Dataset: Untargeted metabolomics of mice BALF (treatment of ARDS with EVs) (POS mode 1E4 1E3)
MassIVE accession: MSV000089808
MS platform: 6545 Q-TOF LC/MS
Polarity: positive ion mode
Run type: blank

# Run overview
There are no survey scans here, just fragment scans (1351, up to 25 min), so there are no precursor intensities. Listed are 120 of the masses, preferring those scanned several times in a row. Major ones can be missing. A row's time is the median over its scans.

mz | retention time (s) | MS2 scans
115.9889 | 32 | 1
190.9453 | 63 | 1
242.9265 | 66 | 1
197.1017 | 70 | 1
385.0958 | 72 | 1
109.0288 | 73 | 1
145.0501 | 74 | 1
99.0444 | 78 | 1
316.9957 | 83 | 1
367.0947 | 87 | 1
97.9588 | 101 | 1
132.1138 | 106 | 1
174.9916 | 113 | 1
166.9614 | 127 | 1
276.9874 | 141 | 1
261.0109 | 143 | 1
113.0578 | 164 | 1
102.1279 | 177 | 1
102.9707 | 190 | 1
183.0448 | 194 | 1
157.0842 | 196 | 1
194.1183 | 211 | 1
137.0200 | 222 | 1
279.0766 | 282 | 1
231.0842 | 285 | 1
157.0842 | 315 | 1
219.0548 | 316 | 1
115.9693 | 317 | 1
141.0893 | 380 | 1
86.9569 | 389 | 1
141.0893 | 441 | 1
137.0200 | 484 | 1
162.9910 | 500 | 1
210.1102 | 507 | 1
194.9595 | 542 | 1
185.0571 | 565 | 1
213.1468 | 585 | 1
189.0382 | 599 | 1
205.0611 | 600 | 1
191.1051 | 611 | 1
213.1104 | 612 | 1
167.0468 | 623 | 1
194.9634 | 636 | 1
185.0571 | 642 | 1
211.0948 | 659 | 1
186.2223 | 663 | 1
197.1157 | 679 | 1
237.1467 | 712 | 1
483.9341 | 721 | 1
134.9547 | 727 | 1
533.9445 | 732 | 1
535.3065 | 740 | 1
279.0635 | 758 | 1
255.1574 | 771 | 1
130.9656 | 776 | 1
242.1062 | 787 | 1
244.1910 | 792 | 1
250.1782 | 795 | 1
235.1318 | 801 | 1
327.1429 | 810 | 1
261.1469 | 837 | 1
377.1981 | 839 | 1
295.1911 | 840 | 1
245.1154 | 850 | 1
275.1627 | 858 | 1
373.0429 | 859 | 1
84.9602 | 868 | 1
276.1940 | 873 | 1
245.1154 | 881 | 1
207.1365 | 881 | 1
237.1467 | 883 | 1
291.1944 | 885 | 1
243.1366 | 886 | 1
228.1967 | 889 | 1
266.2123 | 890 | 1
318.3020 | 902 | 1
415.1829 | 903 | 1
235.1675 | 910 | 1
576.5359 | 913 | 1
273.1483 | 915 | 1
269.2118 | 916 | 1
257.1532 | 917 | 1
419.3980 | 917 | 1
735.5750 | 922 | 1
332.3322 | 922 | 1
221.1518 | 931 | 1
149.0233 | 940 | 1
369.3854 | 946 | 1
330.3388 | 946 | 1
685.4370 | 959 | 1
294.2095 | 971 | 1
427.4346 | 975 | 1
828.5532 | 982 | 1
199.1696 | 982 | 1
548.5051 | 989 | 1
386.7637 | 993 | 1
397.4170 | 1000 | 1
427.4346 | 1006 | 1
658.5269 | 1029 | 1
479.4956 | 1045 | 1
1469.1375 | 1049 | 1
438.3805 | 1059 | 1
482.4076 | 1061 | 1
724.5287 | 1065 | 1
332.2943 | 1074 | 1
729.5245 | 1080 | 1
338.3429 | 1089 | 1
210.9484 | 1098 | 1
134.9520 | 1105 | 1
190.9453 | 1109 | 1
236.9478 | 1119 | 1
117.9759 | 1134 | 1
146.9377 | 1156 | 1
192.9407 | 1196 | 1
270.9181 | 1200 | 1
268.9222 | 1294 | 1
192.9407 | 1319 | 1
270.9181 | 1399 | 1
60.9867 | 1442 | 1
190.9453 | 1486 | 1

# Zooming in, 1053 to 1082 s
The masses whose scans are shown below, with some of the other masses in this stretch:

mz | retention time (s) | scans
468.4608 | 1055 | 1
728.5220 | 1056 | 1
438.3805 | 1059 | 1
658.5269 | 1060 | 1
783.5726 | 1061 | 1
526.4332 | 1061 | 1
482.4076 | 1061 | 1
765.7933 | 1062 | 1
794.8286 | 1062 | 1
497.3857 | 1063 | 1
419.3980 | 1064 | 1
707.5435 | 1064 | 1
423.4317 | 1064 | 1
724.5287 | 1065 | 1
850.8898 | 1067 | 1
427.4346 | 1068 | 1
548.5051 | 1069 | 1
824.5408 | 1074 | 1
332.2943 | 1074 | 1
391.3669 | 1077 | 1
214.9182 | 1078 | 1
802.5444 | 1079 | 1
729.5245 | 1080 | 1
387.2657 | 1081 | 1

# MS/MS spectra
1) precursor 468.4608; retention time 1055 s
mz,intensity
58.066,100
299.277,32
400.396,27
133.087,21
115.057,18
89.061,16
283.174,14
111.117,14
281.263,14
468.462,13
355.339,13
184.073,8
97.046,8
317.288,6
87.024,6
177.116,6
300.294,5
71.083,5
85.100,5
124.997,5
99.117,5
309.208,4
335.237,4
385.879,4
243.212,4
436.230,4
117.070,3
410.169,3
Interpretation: Losses from the precursor: C5H8 to 400.396. Formula: undetermined. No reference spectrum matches.

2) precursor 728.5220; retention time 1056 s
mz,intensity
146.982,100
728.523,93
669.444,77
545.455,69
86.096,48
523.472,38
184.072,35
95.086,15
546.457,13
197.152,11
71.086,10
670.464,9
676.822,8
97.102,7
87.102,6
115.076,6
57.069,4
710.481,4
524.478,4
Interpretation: Ion C38H76NNaO8P+, likely [M+Na]+ of C38H76NO8P; structure open. Likely class: Glycerophospholipids.
Assigned peaks: 57.069 C4H9+ | 71.086 C5H11+ | 86.096 C5H12N+ | 95.086 C7H11+ | 97.102 C7H13+ | 115.076 C6H11O2+ | 146.982 C2H5NaO4P+ | 669.444 C35H67NaO8P+ (loss of C3H9N) | 728.523 precursor

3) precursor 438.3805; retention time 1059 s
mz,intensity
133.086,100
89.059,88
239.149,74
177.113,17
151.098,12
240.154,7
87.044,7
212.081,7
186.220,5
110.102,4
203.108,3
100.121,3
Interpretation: Ion C23H52NO6+, likely [M+NH4]+ of C23H48O6; structure open. Likely class: Organooxygen compounds.
Assigned peaks: 87.044 C4H7O2+ | 151.098 C6H15O4+ | 186.220 C12H28N+ | 239.149 C10H23O6+ (loss of C13H29N)
Possible structures for C23H48O6 [M+NH4]+ (probability): 2-[2-[2-[2-(2-tridecoxyethoxy)ethoxy]ethoxy]ethoxy]ethanol, CCCCCCCCCCCCCOCCOCCOCCOCCOCCO 0.13 | CCCCCCCCCCCC(C)OCCOCCOCCOCCOCCO (in silico) 0.08 | CCCCCCCC(CCCCC)OCCOCCOCCOCCOCCO 0.03 | other 0.76

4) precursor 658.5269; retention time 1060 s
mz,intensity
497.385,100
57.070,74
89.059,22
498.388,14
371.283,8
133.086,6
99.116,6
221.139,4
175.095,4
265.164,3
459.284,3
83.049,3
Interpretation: [M+NH4]+ of C37H68O8; a weak lead is CCCCC(CC)C(=O)OCC(COC(=O)C(CC)CCCC)(COC(=O)C(CC)CCCC)COC(=O)C(CC)CCCC or something close to it. Likely class: Carboxylic acids and derivatives. A better scan would help confirm this.
Assigned peaks: 57.070 C4H9+ | 99.116 C7H15+ | 371.283 C21H39O5+ | 497.385 C29H53O6+ (loss of C8H19NO2)
Possible structures for C37H68O8 [M+NH4]+ (probability): CCCCC(CC)C(=O)OCC(COC(=O)C(CC)CCCC)(COC(=O)C(CC)CCCC)COC(=O)C(CC)CCCC 0.35 | CCCC(CCC)C(=O)OCC(COC(=O)C(CCC)CCC)(COC(=O)C(CCC)CCC)COC(=O)C(CCC)CCC 0.11 | CC(C)C(C(=O)OCC(COC(=O)C(C(C)C)C(C)C)(COC(=O)C(C(C)C)C(C)C)COC(=O)C(C(C)C)C(C)C)C(C)C 0.04 | [3-octanoyloxy-2,2-bis(octanoyloxymethyl)propyl] octanoate, CCCCCCCC(=O)OCC(COC(=O)CCCCCCC)(COC(=O)CCCCCCC)COC(=O)CCCCCCC 0.04 | other 0.46

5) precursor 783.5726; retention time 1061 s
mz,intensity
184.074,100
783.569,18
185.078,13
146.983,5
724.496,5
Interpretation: Best ion formula, uncertain: C42H82NNaO8P+. The selected precursor is its M+1 isotope peak.

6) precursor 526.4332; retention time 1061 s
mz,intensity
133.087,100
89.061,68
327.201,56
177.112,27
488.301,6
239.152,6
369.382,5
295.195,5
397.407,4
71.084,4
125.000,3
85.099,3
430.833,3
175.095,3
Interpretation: Ion C27H60NO8+, likely [M+NH4]+ of C27H56O8; structure open. Likely class: Organooxygen compounds.
Assigned peaks: 327.201 C14H31O8+ (loss of C13H29N)
Possible structures for C27H56O8 [M+NH4]+ (probability): CCCCCCCCCCCCCOCCOCCOCCOCCOCCOCCOCCO 0.19 | CCCCCCCCCCCC(C)OCCOCCOCCOCCOCCOCCOCCO (in silico) 0.10 | other 0.71

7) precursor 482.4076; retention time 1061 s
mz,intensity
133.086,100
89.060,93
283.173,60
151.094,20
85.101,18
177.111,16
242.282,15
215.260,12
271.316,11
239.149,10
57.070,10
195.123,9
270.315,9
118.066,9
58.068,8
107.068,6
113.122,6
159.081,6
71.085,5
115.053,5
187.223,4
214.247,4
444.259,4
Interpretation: Ion C25H56NO7+, likely [M+NH4]+ of C25H52O7; structure open. Likely class: Organooxygen compounds.
Assigned peaks: 57.070 C4H9+ | 71.085 C5H11+ | 85.101 C6H13+ | 115.053 C9H7+ | 159.081 C11H11O+ | 195.123 C8H19O5+ | 239.149 C10H23O6+ | 242.282 C16H36N+ | 270.315 C18H40N+ | 283.173 C12H27O7+ (loss of C13H29N)
Possible structures for C25H52O7 [M+NH4]+ (probability): CCCCCCCCCCCCCOCCOCCOCCOCCOCCOCCO 0.50 | other 0.50

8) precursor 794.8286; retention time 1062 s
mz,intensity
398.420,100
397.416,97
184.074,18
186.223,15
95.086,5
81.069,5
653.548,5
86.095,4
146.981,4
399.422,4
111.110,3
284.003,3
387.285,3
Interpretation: Best ion formula, uncertain: C50H105N4O2+. The selected precursor is its M+1 isotope peak.

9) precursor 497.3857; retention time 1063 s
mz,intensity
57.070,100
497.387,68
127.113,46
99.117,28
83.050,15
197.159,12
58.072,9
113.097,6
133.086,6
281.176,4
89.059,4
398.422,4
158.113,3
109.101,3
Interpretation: [M+H-H2O]+ of C29H54O7; a weak lead is CCCCC(CC)C(=O)OCC(CO)(COC(=O)C(CC)CCCC)COC(=O)C(CC)CCCC or something close to it.
Assigned peaks: 57.070 C4H9+ | 83.050 C5H7O+ | 99.117 C7H15+ | 113.097 C7H13O+ | 127.113 C8H15O+ | 281.176 C16H25O4+ | 497.387 precursor
Possible structures for C29H54O7 [M+H-H2O]+ (probability): CCCCC(CC)C(=O)OCC(CO)(COC(=O)C(CC)CCCC)COC(=O)C(CC)CCCC 0.29 | CCCC(CCC)C(=O)OCC(CO)(COC(=O)C(CCC)CCC)COC(=O)C(CCC)CCC (in silico) 0.05 | other 0.66

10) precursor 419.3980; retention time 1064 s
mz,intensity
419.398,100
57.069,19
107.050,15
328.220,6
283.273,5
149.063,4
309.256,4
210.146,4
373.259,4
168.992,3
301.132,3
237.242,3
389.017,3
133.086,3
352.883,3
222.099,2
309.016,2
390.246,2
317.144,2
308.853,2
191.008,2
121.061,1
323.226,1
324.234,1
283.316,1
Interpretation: Best ion formula, uncertain: C25H52N2NaO+. This ion alone may not settle the call.

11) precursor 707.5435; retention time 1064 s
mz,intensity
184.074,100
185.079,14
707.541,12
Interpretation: Ranked ion formulas (unconfirmed): C37H75N2O10+ 0.12. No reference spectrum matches.

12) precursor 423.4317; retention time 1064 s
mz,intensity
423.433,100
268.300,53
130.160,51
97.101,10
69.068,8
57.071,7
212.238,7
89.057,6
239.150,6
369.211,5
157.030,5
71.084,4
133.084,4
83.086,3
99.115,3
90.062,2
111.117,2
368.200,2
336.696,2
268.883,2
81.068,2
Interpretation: Ion C27H55N2O+, likely [M+H]+ of C27H54N2O; structure open.
Assigned peaks: 57.071 C4H9+ | 71.084 C5H11+ | 83.086 C6H11+ | 97.101 C7H13+ | 111.117 C8H15+ | 130.160 C8H20N+ | 212.238 C14H30N+ | 268.300 C18H38N+ (loss of C9H17NO) | 423.433 precursor
Possible structures for C27H54N2O [M+H]+ (probability): CCCCCCCCC=CCCCCCCCCNC(=O)NCCCCCCCC (in silico) 0.22 | other 0.78

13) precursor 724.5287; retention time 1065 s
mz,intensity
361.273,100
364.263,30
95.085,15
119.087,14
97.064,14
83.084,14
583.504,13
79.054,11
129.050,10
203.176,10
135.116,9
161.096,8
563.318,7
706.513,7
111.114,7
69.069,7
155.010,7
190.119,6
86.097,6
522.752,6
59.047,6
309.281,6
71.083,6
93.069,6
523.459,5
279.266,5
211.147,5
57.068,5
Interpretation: Ion C41H75NO7P+, likely [M+H]+ of C41H74NO7P; structure open.
Assigned peaks: 69.069 C5H9+ | 79.054 C6H7+ | 83.084 C6H11+ | 86.097 C5H12N+ | 93.069 C7H9+ | 95.085 C7H11+ | 97.064 C6H9O+ | 119.087 C9H11+ | 135.116 C10H15+ | 155.010 C3H8O5P+ | 161.096 C11H13O+ | 279.266 C19H35O+ | 309.281 C20H37O2+ | 361.273 C23H37O3+ | 706.513 C41H73NO6P+ (loss of H2O)

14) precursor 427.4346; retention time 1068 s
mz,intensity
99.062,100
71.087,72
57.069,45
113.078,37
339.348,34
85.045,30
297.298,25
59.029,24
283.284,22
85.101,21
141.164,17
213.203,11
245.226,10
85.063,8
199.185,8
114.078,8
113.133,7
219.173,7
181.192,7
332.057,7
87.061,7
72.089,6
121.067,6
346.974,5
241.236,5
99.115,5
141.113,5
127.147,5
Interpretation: Formula: undetermined. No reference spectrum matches.

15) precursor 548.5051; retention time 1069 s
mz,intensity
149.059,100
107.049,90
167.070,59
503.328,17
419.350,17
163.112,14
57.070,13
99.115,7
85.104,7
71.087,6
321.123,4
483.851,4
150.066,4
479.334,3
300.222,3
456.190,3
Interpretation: [M+NH4]+ of C35H62O3: Irganox 1076, CCCCCCCCCCCCCCCCCCOC(=O)CCc1cc(C(C)(C)C)c(O)c(C(C)(C)C)c1, or an isomer much like it. Likely class: Fatty Acyls.
Assigned peaks: 57.070 C4H9+ | 99.115 C7H15+ | 107.049 C7H7O+ | 149.059 C9H9O2+ | 163.112 C11H15O+ | 167.070 C9H11O3+ | 419.350 C27H47O3+ (loss of C8H19N)
Possible structures for C35H62O3 [M+NH4]+ (probability): Irganox 1076, CCCCCCCCCCCCCCCCCCOC(=O)CCc1cc(C(C)(C)C)c(O)c(C(C)(C)C)c1 0.40 | other 0.60

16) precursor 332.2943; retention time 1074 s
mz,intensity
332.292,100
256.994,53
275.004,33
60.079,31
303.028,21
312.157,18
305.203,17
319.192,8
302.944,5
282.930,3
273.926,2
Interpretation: Best ion formula, uncertain: C20H39NNaO+. This ion alone may not settle the call. Some main peaks are unassigned, so the spectrum may be mixed.

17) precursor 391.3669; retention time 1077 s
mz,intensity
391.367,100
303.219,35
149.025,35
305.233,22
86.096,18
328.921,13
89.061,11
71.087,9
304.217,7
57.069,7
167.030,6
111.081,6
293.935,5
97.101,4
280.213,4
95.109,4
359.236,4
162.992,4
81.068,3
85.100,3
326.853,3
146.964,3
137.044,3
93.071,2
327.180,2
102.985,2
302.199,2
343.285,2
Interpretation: Best ion formula, uncertain: C23H48N2NaO+. This ion alone may not settle the call.

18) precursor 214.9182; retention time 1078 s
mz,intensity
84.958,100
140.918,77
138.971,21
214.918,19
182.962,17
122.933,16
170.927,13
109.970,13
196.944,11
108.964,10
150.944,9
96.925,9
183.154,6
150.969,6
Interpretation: Likely inorganic or metal-containing ion.

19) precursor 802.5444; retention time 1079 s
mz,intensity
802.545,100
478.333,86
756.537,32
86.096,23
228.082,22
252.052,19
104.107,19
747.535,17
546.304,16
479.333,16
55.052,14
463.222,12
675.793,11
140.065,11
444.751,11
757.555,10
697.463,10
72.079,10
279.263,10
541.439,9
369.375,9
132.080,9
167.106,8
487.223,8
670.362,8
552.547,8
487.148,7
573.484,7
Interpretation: Losses from the precursor: CH2O2 to 756.537. Formula: undetermined. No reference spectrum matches.

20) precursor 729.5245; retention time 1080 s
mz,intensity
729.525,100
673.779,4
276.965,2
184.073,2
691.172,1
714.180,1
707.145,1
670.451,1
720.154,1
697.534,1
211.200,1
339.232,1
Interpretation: Best ion formula, uncertain: C38H76NNaO8P+. The selected precursor is its M+1 isotope peak.

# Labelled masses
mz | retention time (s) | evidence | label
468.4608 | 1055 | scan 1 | unlabelled
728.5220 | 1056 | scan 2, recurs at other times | probably C38H76NO8P [M+Na]+ (perhaps background, or a peak's tail)
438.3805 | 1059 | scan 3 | probably C23H48O6 [M+NH4]+
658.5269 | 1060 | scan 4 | tentatively CCCCC(CC)C(=O)OCC(COC(=O)C(CC)CCCC)(COC(=O)C(CC)CCCC)COC(=O)C(CC)CCCC or an isomer, C37H68O8 [M+NH4]+, usually a lab contaminant
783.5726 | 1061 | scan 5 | perhaps an isotope peak of C42H82NNaO8P+
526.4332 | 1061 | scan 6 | probably C27H56O8 [M+NH4]+
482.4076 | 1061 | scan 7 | probably C25H52O7 [M+NH4]+
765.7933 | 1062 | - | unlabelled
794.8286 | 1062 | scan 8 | perhaps an isotope peak of C50H105N4O2+
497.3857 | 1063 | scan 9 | tentatively CCCCC(CC)C(=O)OCC(CO)(COC(=O)C(CC)CCCC)COC(=O)C(CC)CCCC or an isomer, C29H54O7 [M+H-H2O]+, usually a lab contaminant
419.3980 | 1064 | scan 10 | tentatively C25H52N2NaO+
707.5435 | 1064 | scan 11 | unlabelled
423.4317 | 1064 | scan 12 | probably C27H54N2O [M+H]+
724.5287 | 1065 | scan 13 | probably C41H74NO7P [M+H]+
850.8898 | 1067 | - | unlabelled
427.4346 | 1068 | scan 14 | unlabelled
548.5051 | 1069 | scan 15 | Irganox 1076 or an isomer, C35H62O3 [M+NH4]+, usually a lab contaminant
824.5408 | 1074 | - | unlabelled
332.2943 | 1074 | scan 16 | tentatively C20H39NNaO+ (the spectrum may be mixed)
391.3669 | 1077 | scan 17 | tentatively C23H48N2NaO+
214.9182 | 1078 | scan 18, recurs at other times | probably an inorganic or metal-containing ion (perhaps background, or a peak's tail)
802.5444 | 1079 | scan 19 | unlabelled
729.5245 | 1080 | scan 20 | perhaps an isotope peak of C38H76NNaO8P+
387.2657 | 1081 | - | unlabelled